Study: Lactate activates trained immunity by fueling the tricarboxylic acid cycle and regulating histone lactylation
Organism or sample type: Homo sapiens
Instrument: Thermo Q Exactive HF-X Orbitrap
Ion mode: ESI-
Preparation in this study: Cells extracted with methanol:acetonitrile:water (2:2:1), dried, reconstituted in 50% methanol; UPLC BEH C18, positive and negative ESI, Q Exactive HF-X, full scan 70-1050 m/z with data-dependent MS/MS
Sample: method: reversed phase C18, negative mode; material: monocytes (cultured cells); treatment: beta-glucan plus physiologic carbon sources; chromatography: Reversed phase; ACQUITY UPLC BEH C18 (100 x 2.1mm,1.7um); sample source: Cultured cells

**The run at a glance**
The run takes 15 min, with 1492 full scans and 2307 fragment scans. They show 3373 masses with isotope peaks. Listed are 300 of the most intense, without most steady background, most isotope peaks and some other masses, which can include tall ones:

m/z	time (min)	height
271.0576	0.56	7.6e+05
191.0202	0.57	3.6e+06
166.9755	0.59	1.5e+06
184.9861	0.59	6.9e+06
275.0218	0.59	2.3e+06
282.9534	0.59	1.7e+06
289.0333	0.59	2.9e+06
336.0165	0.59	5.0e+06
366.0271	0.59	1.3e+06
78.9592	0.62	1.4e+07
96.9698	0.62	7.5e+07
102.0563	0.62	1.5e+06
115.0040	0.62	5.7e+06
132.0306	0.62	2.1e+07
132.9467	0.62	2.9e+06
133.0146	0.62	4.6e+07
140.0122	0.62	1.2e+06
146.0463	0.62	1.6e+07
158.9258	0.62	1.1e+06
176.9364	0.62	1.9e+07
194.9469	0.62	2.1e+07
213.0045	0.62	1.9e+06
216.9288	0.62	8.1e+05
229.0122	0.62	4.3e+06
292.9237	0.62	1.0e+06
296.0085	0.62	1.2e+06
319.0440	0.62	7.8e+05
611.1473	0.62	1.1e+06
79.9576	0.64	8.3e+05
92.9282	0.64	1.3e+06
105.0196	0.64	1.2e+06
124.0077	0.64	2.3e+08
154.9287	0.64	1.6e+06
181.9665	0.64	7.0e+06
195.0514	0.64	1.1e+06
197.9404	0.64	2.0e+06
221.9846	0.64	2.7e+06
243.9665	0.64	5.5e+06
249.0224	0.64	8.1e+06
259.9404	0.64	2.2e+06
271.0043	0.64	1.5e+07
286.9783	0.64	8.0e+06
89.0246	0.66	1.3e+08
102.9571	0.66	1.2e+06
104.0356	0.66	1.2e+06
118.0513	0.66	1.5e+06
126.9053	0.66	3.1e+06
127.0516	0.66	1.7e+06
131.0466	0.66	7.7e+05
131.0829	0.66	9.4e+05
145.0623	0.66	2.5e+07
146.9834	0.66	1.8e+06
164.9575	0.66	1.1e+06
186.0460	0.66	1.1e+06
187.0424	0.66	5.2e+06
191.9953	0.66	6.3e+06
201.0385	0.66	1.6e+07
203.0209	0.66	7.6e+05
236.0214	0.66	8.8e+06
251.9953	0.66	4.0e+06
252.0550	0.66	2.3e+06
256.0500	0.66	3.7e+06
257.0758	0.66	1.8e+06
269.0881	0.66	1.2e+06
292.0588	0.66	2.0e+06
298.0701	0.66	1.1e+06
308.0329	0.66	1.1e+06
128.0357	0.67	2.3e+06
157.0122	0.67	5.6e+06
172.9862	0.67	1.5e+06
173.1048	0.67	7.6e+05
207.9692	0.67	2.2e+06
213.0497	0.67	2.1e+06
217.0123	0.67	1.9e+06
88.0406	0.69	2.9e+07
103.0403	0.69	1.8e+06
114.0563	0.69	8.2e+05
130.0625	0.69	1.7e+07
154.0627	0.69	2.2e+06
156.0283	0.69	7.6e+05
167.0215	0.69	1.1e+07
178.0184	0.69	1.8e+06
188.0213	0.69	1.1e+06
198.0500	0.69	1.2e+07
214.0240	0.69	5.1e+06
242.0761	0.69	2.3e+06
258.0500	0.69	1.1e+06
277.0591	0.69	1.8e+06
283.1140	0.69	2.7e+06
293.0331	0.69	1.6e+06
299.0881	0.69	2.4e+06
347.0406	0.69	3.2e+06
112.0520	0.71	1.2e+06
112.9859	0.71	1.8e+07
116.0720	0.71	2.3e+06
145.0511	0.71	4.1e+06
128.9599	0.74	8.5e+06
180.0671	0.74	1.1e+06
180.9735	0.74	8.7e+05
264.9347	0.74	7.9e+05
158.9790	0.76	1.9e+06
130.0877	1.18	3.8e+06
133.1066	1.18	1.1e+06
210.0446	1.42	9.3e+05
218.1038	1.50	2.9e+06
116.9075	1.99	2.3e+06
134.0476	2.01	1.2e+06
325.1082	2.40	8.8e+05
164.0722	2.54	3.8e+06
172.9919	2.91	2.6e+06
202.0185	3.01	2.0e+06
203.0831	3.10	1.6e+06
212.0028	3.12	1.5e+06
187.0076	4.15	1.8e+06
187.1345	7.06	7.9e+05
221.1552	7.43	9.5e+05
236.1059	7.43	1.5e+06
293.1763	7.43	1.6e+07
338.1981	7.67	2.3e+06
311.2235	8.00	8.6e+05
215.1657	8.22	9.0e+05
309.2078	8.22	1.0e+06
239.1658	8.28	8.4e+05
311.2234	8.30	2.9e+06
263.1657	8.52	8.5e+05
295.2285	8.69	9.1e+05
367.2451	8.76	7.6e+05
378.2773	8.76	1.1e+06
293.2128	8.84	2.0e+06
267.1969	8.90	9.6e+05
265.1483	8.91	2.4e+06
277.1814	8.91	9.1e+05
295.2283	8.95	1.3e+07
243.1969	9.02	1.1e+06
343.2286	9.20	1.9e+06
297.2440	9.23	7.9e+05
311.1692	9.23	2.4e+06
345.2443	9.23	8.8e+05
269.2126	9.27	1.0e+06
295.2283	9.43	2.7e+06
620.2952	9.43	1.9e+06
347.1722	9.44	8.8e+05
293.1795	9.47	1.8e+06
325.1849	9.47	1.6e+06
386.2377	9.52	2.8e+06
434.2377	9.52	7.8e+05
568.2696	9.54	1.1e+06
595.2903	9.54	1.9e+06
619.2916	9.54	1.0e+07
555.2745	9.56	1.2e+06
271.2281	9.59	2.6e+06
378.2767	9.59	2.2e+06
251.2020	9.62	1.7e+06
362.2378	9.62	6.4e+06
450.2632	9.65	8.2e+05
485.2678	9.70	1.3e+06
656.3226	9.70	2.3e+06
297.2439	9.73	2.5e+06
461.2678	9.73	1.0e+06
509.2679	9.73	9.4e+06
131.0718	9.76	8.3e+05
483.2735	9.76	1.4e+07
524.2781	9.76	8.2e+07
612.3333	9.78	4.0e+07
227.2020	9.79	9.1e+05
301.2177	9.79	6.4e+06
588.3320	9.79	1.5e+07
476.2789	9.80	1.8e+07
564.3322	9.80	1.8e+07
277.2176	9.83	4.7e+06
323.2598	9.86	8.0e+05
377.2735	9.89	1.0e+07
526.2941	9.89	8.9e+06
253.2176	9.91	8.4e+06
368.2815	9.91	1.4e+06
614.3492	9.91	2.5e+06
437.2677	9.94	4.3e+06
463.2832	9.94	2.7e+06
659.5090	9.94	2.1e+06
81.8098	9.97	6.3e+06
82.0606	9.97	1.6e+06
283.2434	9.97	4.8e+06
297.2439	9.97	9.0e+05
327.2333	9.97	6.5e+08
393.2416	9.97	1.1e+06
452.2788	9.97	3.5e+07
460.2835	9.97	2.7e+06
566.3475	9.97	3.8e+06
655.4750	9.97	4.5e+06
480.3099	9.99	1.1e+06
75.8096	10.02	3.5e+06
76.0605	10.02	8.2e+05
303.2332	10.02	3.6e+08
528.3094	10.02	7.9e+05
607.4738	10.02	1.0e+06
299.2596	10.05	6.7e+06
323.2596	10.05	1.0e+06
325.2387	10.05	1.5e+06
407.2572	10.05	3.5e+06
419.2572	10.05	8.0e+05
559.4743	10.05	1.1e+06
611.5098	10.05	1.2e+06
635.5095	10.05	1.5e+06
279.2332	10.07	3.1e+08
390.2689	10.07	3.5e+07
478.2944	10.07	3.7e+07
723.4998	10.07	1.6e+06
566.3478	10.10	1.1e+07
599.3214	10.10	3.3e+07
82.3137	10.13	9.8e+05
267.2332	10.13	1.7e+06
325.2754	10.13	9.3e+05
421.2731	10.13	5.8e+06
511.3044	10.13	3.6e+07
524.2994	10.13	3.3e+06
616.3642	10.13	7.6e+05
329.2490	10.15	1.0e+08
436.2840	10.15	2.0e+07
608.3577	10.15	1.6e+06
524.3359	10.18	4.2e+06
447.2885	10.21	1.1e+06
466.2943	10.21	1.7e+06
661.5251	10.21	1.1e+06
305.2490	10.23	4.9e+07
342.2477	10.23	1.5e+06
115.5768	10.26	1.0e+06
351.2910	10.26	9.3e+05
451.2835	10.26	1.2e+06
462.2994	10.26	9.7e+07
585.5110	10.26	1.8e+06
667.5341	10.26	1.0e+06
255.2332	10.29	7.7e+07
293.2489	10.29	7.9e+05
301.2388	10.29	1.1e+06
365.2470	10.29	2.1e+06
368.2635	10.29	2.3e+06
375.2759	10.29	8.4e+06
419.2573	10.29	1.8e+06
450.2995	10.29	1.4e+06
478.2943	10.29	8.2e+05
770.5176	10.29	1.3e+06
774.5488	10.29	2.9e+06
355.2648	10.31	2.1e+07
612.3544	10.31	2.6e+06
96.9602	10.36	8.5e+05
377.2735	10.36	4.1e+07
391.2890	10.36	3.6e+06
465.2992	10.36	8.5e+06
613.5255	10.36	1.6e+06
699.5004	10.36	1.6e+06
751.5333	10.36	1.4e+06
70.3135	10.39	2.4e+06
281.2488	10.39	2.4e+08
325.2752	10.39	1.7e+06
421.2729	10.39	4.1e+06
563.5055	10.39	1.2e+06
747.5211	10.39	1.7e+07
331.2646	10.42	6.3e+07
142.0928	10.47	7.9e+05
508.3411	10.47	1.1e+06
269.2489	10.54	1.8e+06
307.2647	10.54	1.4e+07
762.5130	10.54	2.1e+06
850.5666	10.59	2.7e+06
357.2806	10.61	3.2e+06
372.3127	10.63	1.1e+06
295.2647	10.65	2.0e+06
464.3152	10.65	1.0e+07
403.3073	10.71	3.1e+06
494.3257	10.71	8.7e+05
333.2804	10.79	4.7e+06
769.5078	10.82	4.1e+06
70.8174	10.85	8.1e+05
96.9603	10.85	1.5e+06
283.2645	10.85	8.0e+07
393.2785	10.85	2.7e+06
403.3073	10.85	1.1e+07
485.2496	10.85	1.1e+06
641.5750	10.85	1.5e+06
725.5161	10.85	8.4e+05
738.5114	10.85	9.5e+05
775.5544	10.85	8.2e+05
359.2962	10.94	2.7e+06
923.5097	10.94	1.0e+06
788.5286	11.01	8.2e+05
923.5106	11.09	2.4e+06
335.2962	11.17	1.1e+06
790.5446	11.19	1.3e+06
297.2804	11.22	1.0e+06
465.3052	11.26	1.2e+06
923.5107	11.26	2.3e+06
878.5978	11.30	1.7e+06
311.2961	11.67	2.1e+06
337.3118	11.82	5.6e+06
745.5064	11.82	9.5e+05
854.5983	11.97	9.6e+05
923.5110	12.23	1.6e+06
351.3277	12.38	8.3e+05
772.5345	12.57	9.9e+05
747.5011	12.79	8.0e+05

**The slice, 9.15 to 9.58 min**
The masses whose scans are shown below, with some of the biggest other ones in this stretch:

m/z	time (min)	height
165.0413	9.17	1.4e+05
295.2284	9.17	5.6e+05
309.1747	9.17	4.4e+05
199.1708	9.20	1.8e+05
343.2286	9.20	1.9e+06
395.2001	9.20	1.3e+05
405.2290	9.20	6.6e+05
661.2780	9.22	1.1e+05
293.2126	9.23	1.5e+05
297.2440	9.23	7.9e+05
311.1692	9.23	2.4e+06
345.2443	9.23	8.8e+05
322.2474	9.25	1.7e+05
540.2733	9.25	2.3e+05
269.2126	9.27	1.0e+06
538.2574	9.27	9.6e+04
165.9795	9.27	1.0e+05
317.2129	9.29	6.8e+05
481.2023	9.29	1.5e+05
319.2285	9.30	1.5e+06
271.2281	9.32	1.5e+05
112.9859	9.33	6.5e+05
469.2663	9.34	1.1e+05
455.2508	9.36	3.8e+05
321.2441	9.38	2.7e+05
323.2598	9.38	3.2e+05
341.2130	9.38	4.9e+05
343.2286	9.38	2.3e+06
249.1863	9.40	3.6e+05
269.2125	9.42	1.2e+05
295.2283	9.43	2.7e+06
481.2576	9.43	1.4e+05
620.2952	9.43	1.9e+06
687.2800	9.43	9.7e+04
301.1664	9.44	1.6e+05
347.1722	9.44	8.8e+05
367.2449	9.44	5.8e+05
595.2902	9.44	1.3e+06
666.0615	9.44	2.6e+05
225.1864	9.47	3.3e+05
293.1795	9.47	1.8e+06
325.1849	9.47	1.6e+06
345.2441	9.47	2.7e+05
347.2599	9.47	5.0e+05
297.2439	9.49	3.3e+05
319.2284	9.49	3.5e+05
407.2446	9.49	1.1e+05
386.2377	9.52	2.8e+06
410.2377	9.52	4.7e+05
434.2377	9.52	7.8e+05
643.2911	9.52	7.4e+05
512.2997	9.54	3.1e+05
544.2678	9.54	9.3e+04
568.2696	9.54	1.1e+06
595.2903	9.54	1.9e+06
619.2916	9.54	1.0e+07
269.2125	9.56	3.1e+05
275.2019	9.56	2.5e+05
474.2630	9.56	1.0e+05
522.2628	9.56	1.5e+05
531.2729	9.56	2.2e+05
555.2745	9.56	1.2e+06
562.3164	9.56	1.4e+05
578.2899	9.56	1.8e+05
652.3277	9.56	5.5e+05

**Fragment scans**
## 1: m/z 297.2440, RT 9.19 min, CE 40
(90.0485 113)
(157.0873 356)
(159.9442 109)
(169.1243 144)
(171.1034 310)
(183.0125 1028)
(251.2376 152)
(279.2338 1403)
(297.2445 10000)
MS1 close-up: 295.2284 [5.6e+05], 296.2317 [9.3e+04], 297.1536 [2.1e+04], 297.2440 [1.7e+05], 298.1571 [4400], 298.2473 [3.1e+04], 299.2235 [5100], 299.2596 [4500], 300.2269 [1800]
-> Ion formula C18H33O3-; adduct and structure open. Likely class: Fatty Acyls.
Fragment ions:
- m/z 157.0873 C8H13O3-
- m/z 169.1243 C10H17O2-
- m/z 171.1034 C9H15O3-
- m/z 251.2376 C17H31O- loss of CH2O2
- m/z 279.2338 C18H31O2- loss of H2O
- m/z 297.2445 C18H33O3- (precursor)

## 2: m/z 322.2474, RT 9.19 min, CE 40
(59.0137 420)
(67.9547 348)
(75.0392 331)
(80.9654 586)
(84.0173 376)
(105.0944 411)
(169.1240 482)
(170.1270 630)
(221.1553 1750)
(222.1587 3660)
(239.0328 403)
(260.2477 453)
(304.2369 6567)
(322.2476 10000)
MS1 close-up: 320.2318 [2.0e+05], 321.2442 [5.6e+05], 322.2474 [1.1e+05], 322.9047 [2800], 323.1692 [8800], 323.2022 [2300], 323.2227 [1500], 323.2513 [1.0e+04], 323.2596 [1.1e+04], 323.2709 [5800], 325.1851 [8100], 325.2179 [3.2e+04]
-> Ion formula C20H33O3-; adduct and structure open. The selected precursor is its M+1 isotope peak.

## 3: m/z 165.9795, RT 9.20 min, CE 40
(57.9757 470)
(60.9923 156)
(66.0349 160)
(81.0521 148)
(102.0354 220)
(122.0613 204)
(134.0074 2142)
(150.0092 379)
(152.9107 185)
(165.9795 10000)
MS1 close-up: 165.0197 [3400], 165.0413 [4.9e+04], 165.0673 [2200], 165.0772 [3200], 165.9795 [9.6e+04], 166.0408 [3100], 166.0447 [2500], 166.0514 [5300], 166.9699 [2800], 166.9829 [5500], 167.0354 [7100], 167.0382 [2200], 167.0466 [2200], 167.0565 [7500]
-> Likely 2-Mercaptobenzothiazole, Sc1nc2ccccc2s1 (C7H5NS2, [M-H]-). A better scan would help confirm this.
Chance of each structure for C7H5NS2 [M-H]-:
- 2-Mercaptobenzothiazole, Sc1nc2ccccc2s1 (0.90)
- none of these (0.10)
Fragment ions:
- m/z 57.9757 CNS-
- m/z 102.0354 C7H4N- loss of S2
- m/z 134.0074 C7H4NS- loss of S
- m/z 165.9795 C7H4NS2- (precursor)

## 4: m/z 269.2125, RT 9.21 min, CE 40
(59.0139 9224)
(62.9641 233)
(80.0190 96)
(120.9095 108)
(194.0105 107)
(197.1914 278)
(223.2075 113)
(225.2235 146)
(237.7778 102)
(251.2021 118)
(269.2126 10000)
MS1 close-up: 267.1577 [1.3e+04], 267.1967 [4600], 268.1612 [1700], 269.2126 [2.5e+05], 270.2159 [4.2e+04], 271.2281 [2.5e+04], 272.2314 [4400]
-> Ion formula C16H29O3-; adduct and structure open.
Fragment ions:
- m/z 59.0139 C2H3O2-
- m/z 269.2126 C16H29O3- (precursor)

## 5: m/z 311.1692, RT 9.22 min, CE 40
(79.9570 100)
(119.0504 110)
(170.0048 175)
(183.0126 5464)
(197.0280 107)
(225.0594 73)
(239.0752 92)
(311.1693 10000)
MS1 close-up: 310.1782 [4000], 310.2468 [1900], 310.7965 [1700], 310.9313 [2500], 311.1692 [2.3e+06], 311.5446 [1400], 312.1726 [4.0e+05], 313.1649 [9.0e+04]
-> Ion formula C17H27O3S-; adduct and structure open. Likely class: Benzene and substituted derivatives.
Fragment ions:
- m/z 183.0126 C8H7O3S-
- m/z 311.1693 C17H27O3S- (precursor)

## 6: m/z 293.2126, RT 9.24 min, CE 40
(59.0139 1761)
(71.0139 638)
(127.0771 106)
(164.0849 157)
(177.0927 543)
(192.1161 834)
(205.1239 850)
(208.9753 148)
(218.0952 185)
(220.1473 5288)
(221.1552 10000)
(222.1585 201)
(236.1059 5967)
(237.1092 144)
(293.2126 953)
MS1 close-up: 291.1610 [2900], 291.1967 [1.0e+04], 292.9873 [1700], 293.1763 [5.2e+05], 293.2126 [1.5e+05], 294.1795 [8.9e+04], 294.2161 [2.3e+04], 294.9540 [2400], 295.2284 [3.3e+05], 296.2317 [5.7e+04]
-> Likely formula C18H30O3 ([M-H]-, ion C18H29O3-).
Fragment ions:
- m/z 59.0139 C2H3O2-
- m/z 71.0139 C3H3O2-
- m/z 177.0927 C11H13O2-
- m/z 205.1239 C13H17O2- loss of C5H12O
- m/z 221.1552 C14H21O2- loss of C4H8O
- m/z 293.2126 C18H29O3- (precursor)

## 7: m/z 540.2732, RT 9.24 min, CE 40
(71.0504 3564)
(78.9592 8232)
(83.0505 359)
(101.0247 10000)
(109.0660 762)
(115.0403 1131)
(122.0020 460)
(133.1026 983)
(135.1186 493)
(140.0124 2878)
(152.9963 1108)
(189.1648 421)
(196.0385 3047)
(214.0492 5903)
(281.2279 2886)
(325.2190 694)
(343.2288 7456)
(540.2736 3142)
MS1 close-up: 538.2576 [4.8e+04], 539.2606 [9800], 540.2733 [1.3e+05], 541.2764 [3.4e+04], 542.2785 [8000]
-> Ion formula C27H43NO8P-; adduct and structure open. Likely class: Glycerophospholipids.
Fragment ions:
- m/z 71.0504 C4H7O-
- m/z 78.9592 O3P-
- m/z 101.0247 C4H5O3-
- m/z 109.0660 C7H9O-
- m/z 115.0403 C5H7O3-
- m/z 122.0020 C2H5NO3P-
- m/z 133.1026 C10H13-
- m/z 135.1186 C10H15-
- m/z 140.0124 C2H7NO4P-
- m/z 152.9963 C3H6O5P-
- m/z 189.1648 C14H21-
- m/z 196.0385 C5H11NO5P-
- m/z 214.0492 C5H13NO6P-
- m/z 325.2190 C22H29O2-
- m/z 540.2736 C27H43NO8P- (precursor)

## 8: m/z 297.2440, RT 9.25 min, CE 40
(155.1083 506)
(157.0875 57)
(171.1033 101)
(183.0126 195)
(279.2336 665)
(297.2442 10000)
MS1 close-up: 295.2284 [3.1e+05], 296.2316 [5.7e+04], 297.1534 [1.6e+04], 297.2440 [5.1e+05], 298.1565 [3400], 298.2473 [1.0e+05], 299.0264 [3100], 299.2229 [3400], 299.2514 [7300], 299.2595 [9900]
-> Ion formula C18H33O3-; adduct and structure open. Likely class: Fatty Acyls.
Fragment ions:
- m/z 155.1083 C9H15O2-
- m/z 157.0875 C8H13O3-
- m/z 171.1033 C9H15O3-
- m/z 279.2336 C18H31O2- loss of H2O
- m/z 297.2442 C18H33O3- (precursor)

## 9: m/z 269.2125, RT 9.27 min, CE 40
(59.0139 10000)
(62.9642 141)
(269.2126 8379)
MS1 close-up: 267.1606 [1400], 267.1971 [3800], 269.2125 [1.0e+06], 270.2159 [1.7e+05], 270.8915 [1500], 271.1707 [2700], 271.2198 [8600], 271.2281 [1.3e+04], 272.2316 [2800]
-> Ion formula C16H29O3-; adduct and structure open.
Fragment ions:
- m/z 59.0139 C2H3O2-
- m/z 269.2126 C16H29O3- (precursor)

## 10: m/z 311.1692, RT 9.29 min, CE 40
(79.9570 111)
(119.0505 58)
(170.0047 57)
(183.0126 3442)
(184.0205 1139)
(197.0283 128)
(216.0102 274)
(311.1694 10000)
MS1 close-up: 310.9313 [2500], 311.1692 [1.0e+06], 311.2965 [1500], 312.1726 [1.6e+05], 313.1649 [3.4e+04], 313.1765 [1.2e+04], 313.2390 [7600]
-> Likely formula C17H28O3S ([M-H]-, ion C17H27O3S-). Likely class: Benzene and substituted derivatives.
Chance of each structure for C17H28O3S [M-H]-:
- 4-undecan-3-ylbenzenesulfonic acid, CCCCCCCCC(CC)c1ccc(S(=O)(=O)O)cc1 (0.13)
- 4-undecan-6-ylbenzenesulfonic acid, CCCCCC(CCCCC)c1ccc(S(=O)(=O)O)cc1 (0.11)
- C11-LAS, CCCCCCC(CCCC)c1ccc(S(=O)(=O)O)cc1 (0.07)
- 4-undecan-2-ylbenzenesulfonic acid, CCCCCCCCCC(C)c1ccc(S(=O)(=O)O)cc1 (0.07)
- none of these (0.62)
Fragment ions:
- m/z 183.0126 C8H7O3S-
- m/z 311.1694 C17H27O3S- (precursor)

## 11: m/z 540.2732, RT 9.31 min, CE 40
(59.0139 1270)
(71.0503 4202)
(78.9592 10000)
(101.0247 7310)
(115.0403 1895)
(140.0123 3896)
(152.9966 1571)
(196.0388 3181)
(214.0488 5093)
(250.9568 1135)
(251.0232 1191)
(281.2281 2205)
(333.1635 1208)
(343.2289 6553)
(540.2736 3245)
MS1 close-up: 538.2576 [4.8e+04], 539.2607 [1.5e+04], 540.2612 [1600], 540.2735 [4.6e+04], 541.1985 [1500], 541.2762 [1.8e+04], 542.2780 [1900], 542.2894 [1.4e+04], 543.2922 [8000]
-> Ion formula C27H43NO8P-; adduct and structure open. Likely class: Glycerophospholipids.
Fragment ions:
- m/z 59.0139 C2H3O2-
- m/z 71.0503 C4H7O-
- m/z 78.9592 O3P-
- m/z 101.0247 C4H5O3-
- m/z 115.0403 C5H7O3-
- m/z 140.0123 C2H7NO4P-
- m/z 152.9966 C3H6O5P-
- m/z 196.0388 C5H11NO5P-
- m/z 214.0488 C5H13NO6P-
- m/z 333.1635 C19H26O3P-
- m/z 540.2736 C27H43NO8P- (precursor)

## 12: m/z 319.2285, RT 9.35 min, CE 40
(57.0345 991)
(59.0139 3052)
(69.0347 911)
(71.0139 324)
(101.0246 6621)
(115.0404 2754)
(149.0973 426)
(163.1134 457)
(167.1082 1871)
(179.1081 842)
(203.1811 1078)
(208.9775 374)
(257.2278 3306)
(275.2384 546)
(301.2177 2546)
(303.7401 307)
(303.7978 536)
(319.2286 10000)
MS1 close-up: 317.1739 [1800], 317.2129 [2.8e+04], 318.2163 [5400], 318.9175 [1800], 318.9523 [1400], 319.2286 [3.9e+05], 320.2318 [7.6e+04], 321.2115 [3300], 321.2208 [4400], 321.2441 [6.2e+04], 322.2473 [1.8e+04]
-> Probably FA 20:4;O, C20H32O3, as [M-H]-.
Fragment ions:
- m/z 57.0345 C3H5O-
- m/z 59.0139 C2H3O2-
- m/z 69.0347 C4H5O-
- m/z 71.0139 C3H3O2-
- m/z 101.0246 C4H5O3-
- m/z 115.0404 C5H7O3-
- m/z 149.0973 C10H13O-
- m/z 163.1134 C11H15O-
- m/z 167.1082 C10H15O2-
- m/z 179.1081 C11H15O2-
- m/z 203.1811 C15H23-
- m/z 257.2278 C19H29- loss of CH2O3
- m/z 275.2384 C19H31O- loss of CO2
- m/z 301.2177 C20H29O2- loss of H2O
- m/z 319.2286 C20H31O3- (precursor)

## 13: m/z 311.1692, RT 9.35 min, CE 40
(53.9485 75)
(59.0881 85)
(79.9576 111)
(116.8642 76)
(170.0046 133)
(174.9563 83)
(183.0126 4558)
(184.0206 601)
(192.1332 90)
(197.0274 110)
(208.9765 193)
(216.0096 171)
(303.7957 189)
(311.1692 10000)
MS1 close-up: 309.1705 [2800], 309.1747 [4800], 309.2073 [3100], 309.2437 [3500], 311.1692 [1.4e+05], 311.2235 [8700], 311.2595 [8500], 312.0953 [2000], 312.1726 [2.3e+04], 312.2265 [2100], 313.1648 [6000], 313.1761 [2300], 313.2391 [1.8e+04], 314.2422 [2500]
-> Likely formula C17H28O3S ([M-H]-, ion C17H27O3S-). Likely class: Benzene and substituted derivatives.
Chance of each structure for C17H28O3S [M-H]-:
- 4-undecan-3-ylbenzenesulfonic acid, CCCCCCCCC(CC)c1ccc(S(=O)(=O)O)cc1 (0.13)
- 4-undecan-6-ylbenzenesulfonic acid, CCCCCC(CCCCC)c1ccc(S(=O)(=O)O)cc1 (0.11)
- C11-LAS, CCCCCCC(CCCC)c1ccc(S(=O)(=O)O)cc1 (0.07)
- 4-undecan-2-ylbenzenesulfonic acid, CCCCCCCCCC(C)c1ccc(S(=O)(=O)O)cc1 (0.07)
- none of these (0.62)
Fragment ions:
- m/z 183.0126 C8H7O3S-
- m/z 311.1692 C17H27O3S- (precursor)

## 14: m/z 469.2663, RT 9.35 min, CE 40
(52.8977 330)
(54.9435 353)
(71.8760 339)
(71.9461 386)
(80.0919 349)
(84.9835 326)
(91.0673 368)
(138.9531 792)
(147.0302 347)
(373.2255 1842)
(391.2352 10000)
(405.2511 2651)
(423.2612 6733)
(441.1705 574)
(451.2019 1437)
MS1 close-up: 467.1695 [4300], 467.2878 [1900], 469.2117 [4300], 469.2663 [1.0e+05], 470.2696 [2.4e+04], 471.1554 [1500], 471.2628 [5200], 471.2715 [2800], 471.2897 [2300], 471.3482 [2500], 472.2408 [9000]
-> Losses from the precursor: CH2O2 to 423.2612, CH2O2 + H2O to 405.2511. Ranked ion formulas (unconfirmed): C21H41O11- 0.86. Assuming C21H41O11-: assigned ions: 423.2612 C20H39O9-, 405.2511 C20H37O8-, 391.2352 C19H35O8-, 373.2255 C19H33O7-. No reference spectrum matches.

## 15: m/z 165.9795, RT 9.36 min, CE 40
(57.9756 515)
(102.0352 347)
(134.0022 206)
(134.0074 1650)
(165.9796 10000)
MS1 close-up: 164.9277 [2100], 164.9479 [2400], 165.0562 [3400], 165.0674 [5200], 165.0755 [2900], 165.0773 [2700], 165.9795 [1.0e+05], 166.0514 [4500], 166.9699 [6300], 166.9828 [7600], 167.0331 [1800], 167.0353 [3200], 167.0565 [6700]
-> [M-H]- of C7H5NS2: 2-Mercaptobenzothiazole, Sc1nc2ccccc2s1. Likely class: Benzothiazoles.
Chance of each structure for C7H5NS2 [M-H]-:
- 2-Mercaptobenzothiazole, Sc1nc2ccccc2s1 (0.97)
- none of these (0.03)
Fragment ions:
- m/z 57.9756 CNS-
- m/z 102.0352 C7H4N- loss of S2
- m/z 134.0074 C7H4NS- loss of S
- m/z 165.9796 C7H4NS2- (precursor)

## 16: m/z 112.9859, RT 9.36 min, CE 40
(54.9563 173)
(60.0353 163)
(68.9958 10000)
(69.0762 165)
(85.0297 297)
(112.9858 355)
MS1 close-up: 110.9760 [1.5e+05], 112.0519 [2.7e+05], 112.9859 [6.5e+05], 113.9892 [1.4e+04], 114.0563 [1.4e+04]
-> Tentatively Trifluoroacetic acid, O=C(O)C(F)(F)F (C2HF3O2, [M-H]-).
Chance of each structure for C2HF3O2 [M-H]-:
- Trifluoroacetic acid, O=C(O)C(F)(F)F (0.56)
- 2,2-difluoro-2-hydroxyacetyl fluoride, O=C(F)C(O)(F)F (0.08)
- 3,3,4-trifluorodioxetane, FC1OOC1(F)F (0.03)
- none of these (0.33)
Fragment ions:
- m/z 68.9958 CF3- loss of CO2
- m/z 112.9858 C2F3O2- (precursor)

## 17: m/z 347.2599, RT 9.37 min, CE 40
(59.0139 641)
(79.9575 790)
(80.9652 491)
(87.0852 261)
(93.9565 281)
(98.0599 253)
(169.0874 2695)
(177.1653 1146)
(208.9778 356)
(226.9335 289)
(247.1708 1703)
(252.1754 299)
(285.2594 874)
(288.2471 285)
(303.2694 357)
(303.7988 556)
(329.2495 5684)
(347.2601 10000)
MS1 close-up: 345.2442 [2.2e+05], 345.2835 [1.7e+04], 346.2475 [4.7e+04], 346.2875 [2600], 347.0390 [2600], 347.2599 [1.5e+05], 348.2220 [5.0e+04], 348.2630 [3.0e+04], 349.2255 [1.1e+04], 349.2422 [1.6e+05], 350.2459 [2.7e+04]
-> Ion formula C22H35O3-; adduct and structure open.
Fragment ions:
- m/z 59.0139 C2H3O2-
- m/z 169.0874 C9H13O3-
- m/z 177.1653 C13H21-
- m/z 247.1708 C16H23O2-
- m/z 285.2594 C21H33- loss of CH2O3
- m/z 303.2694 C21H35O- loss of CO2
- m/z 329.2495 C22H33O2- loss of H2O
- m/z 347.2601 C22H35O3- (precursor)

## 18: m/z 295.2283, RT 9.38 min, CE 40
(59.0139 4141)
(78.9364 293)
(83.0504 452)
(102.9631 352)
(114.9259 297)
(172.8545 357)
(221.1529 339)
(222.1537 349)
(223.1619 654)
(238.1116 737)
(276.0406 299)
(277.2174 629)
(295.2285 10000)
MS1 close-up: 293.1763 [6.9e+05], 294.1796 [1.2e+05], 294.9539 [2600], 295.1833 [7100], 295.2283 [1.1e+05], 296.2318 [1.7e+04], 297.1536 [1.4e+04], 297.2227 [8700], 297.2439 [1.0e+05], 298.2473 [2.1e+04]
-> Likely formula C18H32O3 ([M-H]-, ion C18H31O3-). A better scan would help confirm this.
Fragment ions:
- m/z 59.0139 C2H3O2-
- m/z 83.0504 C5H7O-
- m/z 277.2174 C18H29O2- loss of H2O
- m/z 295.2285 C18H31O3- (precursor)

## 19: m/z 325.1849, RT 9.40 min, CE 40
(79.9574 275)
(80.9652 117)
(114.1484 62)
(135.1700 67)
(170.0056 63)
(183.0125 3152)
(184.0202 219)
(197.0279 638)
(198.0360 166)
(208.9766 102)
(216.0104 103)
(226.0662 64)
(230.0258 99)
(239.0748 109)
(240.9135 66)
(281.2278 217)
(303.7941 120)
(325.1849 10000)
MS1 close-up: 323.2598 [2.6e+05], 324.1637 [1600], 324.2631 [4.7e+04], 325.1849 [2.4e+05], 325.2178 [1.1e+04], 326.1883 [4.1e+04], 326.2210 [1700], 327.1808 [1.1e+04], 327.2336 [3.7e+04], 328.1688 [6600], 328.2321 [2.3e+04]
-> [M-H]- of C18H30O3S; a weak lead is 4-dodecan-6-ylbenzenesulfonic acid, CCCCCCC(CCCCC)c1ccc(S(=O)(=O)O)cc1 or something close to it. Likely class: Benzene and substituted derivatives.
Fragment ions:
- m/z 183.0125 C8H7O3S-
- m/z 197.0279 C9H9O3S-
- m/z 325.1849 C18H29O3S- (precursor)

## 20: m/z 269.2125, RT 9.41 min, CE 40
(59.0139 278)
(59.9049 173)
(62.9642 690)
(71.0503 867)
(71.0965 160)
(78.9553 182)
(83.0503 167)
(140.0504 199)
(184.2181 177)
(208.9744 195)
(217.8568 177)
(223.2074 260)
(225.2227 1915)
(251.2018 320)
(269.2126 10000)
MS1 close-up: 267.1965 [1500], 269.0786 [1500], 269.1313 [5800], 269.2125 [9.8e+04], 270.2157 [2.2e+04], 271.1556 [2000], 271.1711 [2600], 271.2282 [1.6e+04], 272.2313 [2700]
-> Ion formula probably C16H29O3-.
Fragment ions:
- m/z 59.0139 C2H3O2-
- m/z 71.0503 C4H7O-
- m/z 83.0503 C5H7O-
- m/z 223.2074 C15H27O- loss of CH2O2
- m/z 225.2227 C15H29O- loss of CO2
- m/z 251.2018 C16H27O2- loss of H2O
- m/z 269.2126 C16H29O3- (precursor)

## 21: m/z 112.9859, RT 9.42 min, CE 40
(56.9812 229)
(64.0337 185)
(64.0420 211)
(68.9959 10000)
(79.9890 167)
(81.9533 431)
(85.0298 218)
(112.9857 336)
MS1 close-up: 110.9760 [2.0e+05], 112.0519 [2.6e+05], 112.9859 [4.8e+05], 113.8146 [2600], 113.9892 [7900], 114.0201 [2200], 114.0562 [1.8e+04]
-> [M-H]- of C2HF3O2; a weak lead is Trifluoroacetic acid, O=C(O)C(F)(F)F or something close to it. Likely class: Carboxylic acids and derivatives.
Chance of each structure for C2HF3O2 [M-H]-:
- Trifluoroacetic acid, O=C(O)C(F)(F)F (0.48)
- none of these (0.52)
Fragment ions:
- m/z 68.9959 CF3- loss of CO2
- m/z 112.9857 C2F3O2- (precursor)

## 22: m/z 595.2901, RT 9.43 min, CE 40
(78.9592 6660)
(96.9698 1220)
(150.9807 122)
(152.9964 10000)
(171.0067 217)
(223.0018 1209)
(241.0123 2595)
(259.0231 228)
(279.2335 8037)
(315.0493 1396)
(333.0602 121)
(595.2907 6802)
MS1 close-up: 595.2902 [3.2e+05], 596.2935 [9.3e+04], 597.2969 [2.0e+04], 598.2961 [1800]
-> Level 3: LPI 18:2 | C27H49O12P | [M-H]-. The chain is known only by its carbons and double bonds.
Fragment ions:
- m/z 78.9592 O3P-
- m/z 96.9698 H2O4P-
- m/z 152.9964 C3H6O5P-
- m/z 223.0018 C6H8O7P-
- m/z 241.0123 C6H10O8P-
- m/z 279.2335 C18H31O2-
- m/z 595.2907 C27H48O12P- (precursor)

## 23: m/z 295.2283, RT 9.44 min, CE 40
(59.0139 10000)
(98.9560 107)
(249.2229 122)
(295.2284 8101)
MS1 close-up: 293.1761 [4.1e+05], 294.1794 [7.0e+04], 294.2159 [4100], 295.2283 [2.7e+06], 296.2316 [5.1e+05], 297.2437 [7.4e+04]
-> Likely formula C18H32O3 ([M-H]-, ion C18H31O3-). Likely class: Fatty Acyls.
Fragment ions:
- m/z 59.0139 C2H3O2-
- m/z 295.2284 C18H31O3- (precursor)

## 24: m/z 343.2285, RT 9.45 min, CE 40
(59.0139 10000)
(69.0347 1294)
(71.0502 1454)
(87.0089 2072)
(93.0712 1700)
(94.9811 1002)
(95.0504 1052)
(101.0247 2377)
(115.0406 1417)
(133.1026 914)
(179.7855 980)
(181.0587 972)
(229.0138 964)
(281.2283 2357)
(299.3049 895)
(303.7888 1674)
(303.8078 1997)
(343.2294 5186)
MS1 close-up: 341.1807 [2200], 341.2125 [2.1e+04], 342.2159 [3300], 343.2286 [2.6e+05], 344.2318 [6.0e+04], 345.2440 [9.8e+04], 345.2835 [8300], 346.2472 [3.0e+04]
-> Ion formula C22H31O3-; adduct and structure open.
Fragment ions:
- m/z 59.0139 C2H3O2-
- m/z 69.0347 C4H5O-
- m/z 71.0502 C4H7O-
- m/z 87.0089 C3H3O3-
- m/z 93.0712 C7H9-
- m/z 95.0504 C6H7O-
- m/z 101.0247 C4H5O3-
- m/z 115.0406 C5H7O3-
- m/z 133.1026 C10H13-
- m/z 281.2283 C21H29- loss of CH2O3
- m/z 343.2294 C22H31O3- (precursor)

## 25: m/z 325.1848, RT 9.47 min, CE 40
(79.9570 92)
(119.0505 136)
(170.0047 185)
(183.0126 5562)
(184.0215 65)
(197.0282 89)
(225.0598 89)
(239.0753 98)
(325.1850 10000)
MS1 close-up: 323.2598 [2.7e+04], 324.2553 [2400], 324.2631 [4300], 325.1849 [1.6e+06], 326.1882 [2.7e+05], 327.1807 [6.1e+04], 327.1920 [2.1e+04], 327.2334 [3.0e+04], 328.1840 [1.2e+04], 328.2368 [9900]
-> Likely formula C18H30O3S ([M-H]-, ion C18H29O3S-). Likely class: Benzene and substituted derivatives.
Chance of each structure for C18H30O3S [M-H]-:
- 4-dodecan-3-ylbenzenesulfonic acid, CCCCCCCCCC(CC)c1ccc(S(=O)(=O)O)cc1 (0.17)
- 4-dodecan-6-ylbenzenesulfonic acid, CCCCCCC(CCCCC)c1ccc(S(=O)(=O)O)cc1 (0.12)
- 4-dodecan-2-ylbenzenesulfonic acid, CCCCCCCCCCC(C)c1ccc(S(=O)(=O)O)cc1 (0.06)
- Dodecylbenzenesulfonic acid, CCCCCCCCCCCCc1ccc(S(=O)(=O)O)cc1 (0.05)
- none of these (0.60)
Fragment ions:
- m/z 183.0126 C8H7O3S-
- m/z 325.1850 C18H29O3S- (precursor)

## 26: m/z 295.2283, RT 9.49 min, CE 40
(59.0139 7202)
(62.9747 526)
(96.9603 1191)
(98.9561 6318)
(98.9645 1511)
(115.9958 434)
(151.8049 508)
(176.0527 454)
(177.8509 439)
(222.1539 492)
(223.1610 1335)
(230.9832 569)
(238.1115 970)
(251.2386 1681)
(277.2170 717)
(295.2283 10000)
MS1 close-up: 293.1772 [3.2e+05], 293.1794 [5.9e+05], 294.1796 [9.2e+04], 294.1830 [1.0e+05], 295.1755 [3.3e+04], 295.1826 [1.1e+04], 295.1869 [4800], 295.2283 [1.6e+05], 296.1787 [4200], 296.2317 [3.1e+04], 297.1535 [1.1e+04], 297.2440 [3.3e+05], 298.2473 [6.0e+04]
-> Ion formula probably C18H31O3-.

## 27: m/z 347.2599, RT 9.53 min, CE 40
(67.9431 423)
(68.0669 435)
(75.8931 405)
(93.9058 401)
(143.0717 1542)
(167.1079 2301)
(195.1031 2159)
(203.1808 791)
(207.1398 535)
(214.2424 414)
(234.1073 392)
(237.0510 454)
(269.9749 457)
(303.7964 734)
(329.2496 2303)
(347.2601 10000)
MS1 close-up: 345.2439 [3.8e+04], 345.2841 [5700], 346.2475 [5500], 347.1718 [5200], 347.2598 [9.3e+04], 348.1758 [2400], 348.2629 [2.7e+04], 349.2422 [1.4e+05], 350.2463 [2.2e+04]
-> Ion formula probably C22H35O3-.
Fragment ions:
- m/z 143.0717 C7H11O3-
- m/z 167.1079 C10H15O2-
- m/z 195.1031 C11H15O3-
- m/z 203.1808 C15H23-
- m/z 207.1398 C13H19O2-
- m/z 329.2496 C22H33O2- loss of H2O
- m/z 347.2601 C22H35O3- (precursor)

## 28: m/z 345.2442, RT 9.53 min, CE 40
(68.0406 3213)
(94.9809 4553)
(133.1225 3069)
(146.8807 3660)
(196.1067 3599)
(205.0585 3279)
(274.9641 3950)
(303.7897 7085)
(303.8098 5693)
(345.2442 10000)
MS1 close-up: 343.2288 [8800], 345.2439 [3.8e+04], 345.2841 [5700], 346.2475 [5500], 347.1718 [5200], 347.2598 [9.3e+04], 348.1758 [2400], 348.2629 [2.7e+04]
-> Ion formula probably C22H33O3-. A better scan would help confirm this. Much of the strong signal is not assigned to this ion.

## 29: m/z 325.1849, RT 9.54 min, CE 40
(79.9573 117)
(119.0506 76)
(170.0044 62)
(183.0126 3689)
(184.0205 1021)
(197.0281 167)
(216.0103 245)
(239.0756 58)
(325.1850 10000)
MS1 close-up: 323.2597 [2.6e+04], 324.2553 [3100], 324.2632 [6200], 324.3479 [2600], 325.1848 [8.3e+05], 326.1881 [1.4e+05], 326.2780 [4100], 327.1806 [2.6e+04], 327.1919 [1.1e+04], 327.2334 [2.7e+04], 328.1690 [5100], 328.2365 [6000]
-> Likely formula C18H30O3S ([M-H]-, ion C18H29O3S-). Likely class: Benzene and substituted derivatives.
Chance of each structure for C18H30O3S [M-H]-:
- 4-dodecan-3-ylbenzenesulfonic acid, CCCCCCCCCC(CC)c1ccc(S(=O)(=O)O)cc1 (0.17)
- 4-dodecan-6-ylbenzenesulfonic acid, CCCCCCC(CCCCC)c1ccc(S(=O)(=O)O)cc1 (0.12)
- 4-dodecan-2-ylbenzenesulfonic acid, CCCCCCCCCCC(C)c1ccc(S(=O)(=O)O)cc1 (0.06)
- Dodecylbenzenesulfonic acid, CCCCCCCCCCCCc1ccc(S(=O)(=O)O)cc1 (0.05)
- none of these (0.60)
Fragment ions:
- m/z 183.0126 C8H7O3S-
- m/z 197.0281 C9H9O3S-
- m/z 325.1850 C18H29O3S- (precursor)

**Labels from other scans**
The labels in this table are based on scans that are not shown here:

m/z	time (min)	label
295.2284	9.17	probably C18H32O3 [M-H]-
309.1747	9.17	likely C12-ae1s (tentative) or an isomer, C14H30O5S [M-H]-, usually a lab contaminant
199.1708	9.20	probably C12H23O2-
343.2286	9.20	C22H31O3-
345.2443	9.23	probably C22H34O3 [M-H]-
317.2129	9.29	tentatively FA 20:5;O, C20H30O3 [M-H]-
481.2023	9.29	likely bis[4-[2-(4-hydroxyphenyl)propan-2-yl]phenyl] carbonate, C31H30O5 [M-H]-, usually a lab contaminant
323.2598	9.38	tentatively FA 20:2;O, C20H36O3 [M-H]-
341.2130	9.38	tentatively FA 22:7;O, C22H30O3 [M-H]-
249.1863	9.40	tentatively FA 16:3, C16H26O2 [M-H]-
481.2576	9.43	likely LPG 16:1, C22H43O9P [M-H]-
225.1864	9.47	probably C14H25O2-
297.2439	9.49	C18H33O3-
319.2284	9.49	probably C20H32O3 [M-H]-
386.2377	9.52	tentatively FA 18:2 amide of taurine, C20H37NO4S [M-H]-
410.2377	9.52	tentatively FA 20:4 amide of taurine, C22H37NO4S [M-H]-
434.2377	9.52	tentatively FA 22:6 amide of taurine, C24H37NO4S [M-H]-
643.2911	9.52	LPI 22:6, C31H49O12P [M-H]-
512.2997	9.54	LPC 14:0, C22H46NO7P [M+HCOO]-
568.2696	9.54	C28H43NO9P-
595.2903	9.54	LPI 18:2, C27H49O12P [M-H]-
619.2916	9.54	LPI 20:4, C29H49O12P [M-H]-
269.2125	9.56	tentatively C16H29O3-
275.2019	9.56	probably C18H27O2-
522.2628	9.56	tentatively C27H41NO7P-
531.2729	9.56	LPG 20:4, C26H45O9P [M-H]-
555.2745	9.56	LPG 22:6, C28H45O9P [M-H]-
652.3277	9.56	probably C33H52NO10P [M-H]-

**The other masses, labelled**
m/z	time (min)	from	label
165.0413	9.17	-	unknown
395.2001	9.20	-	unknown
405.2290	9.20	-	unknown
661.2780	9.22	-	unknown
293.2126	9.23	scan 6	probably C18H30O3 [M-H]-
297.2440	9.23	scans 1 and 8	C18H33O3-
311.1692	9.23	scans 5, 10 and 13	probably C17H28O3S [M-H]-
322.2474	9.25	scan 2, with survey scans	probably an isotope peak of 321.2441
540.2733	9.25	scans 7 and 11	C27H43NO8P-
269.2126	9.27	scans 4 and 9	C16H29O3-
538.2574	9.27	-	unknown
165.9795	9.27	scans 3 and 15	likely 2-Mercaptobenzothiazole, C7H5NS2 [M-H]-, usually a lab contaminant
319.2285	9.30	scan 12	likely FA 20:4;O, C20H32O3 [M-H]-
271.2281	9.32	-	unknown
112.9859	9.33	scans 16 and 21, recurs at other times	tentatively Trifluoroacetic acid, C2HF3O2 [M-H]-, usually a lab contaminant (perhaps background, or a peak's tail)
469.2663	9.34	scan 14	unknown
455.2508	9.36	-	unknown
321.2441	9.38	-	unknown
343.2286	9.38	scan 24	C22H31O3-
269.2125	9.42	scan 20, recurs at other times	tentatively C16H29O3- (perhaps background, or a peak's tail)
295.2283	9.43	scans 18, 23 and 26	probably C18H32O3 [M-H]-
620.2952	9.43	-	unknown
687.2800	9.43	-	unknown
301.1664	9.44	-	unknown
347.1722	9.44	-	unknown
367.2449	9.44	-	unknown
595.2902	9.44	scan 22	LPI 18:2, C27H49O12P [M-H]-
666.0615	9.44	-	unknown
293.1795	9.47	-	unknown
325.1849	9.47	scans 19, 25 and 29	tentatively 4-dodecan-6-ylbenzenesulfonic acid or an isomer, C18H30O3S [M-H]-, usually a lab contaminant
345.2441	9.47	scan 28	tentatively C22H33O3- (the spectrum may be mixed)
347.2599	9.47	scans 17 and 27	C22H35O3-
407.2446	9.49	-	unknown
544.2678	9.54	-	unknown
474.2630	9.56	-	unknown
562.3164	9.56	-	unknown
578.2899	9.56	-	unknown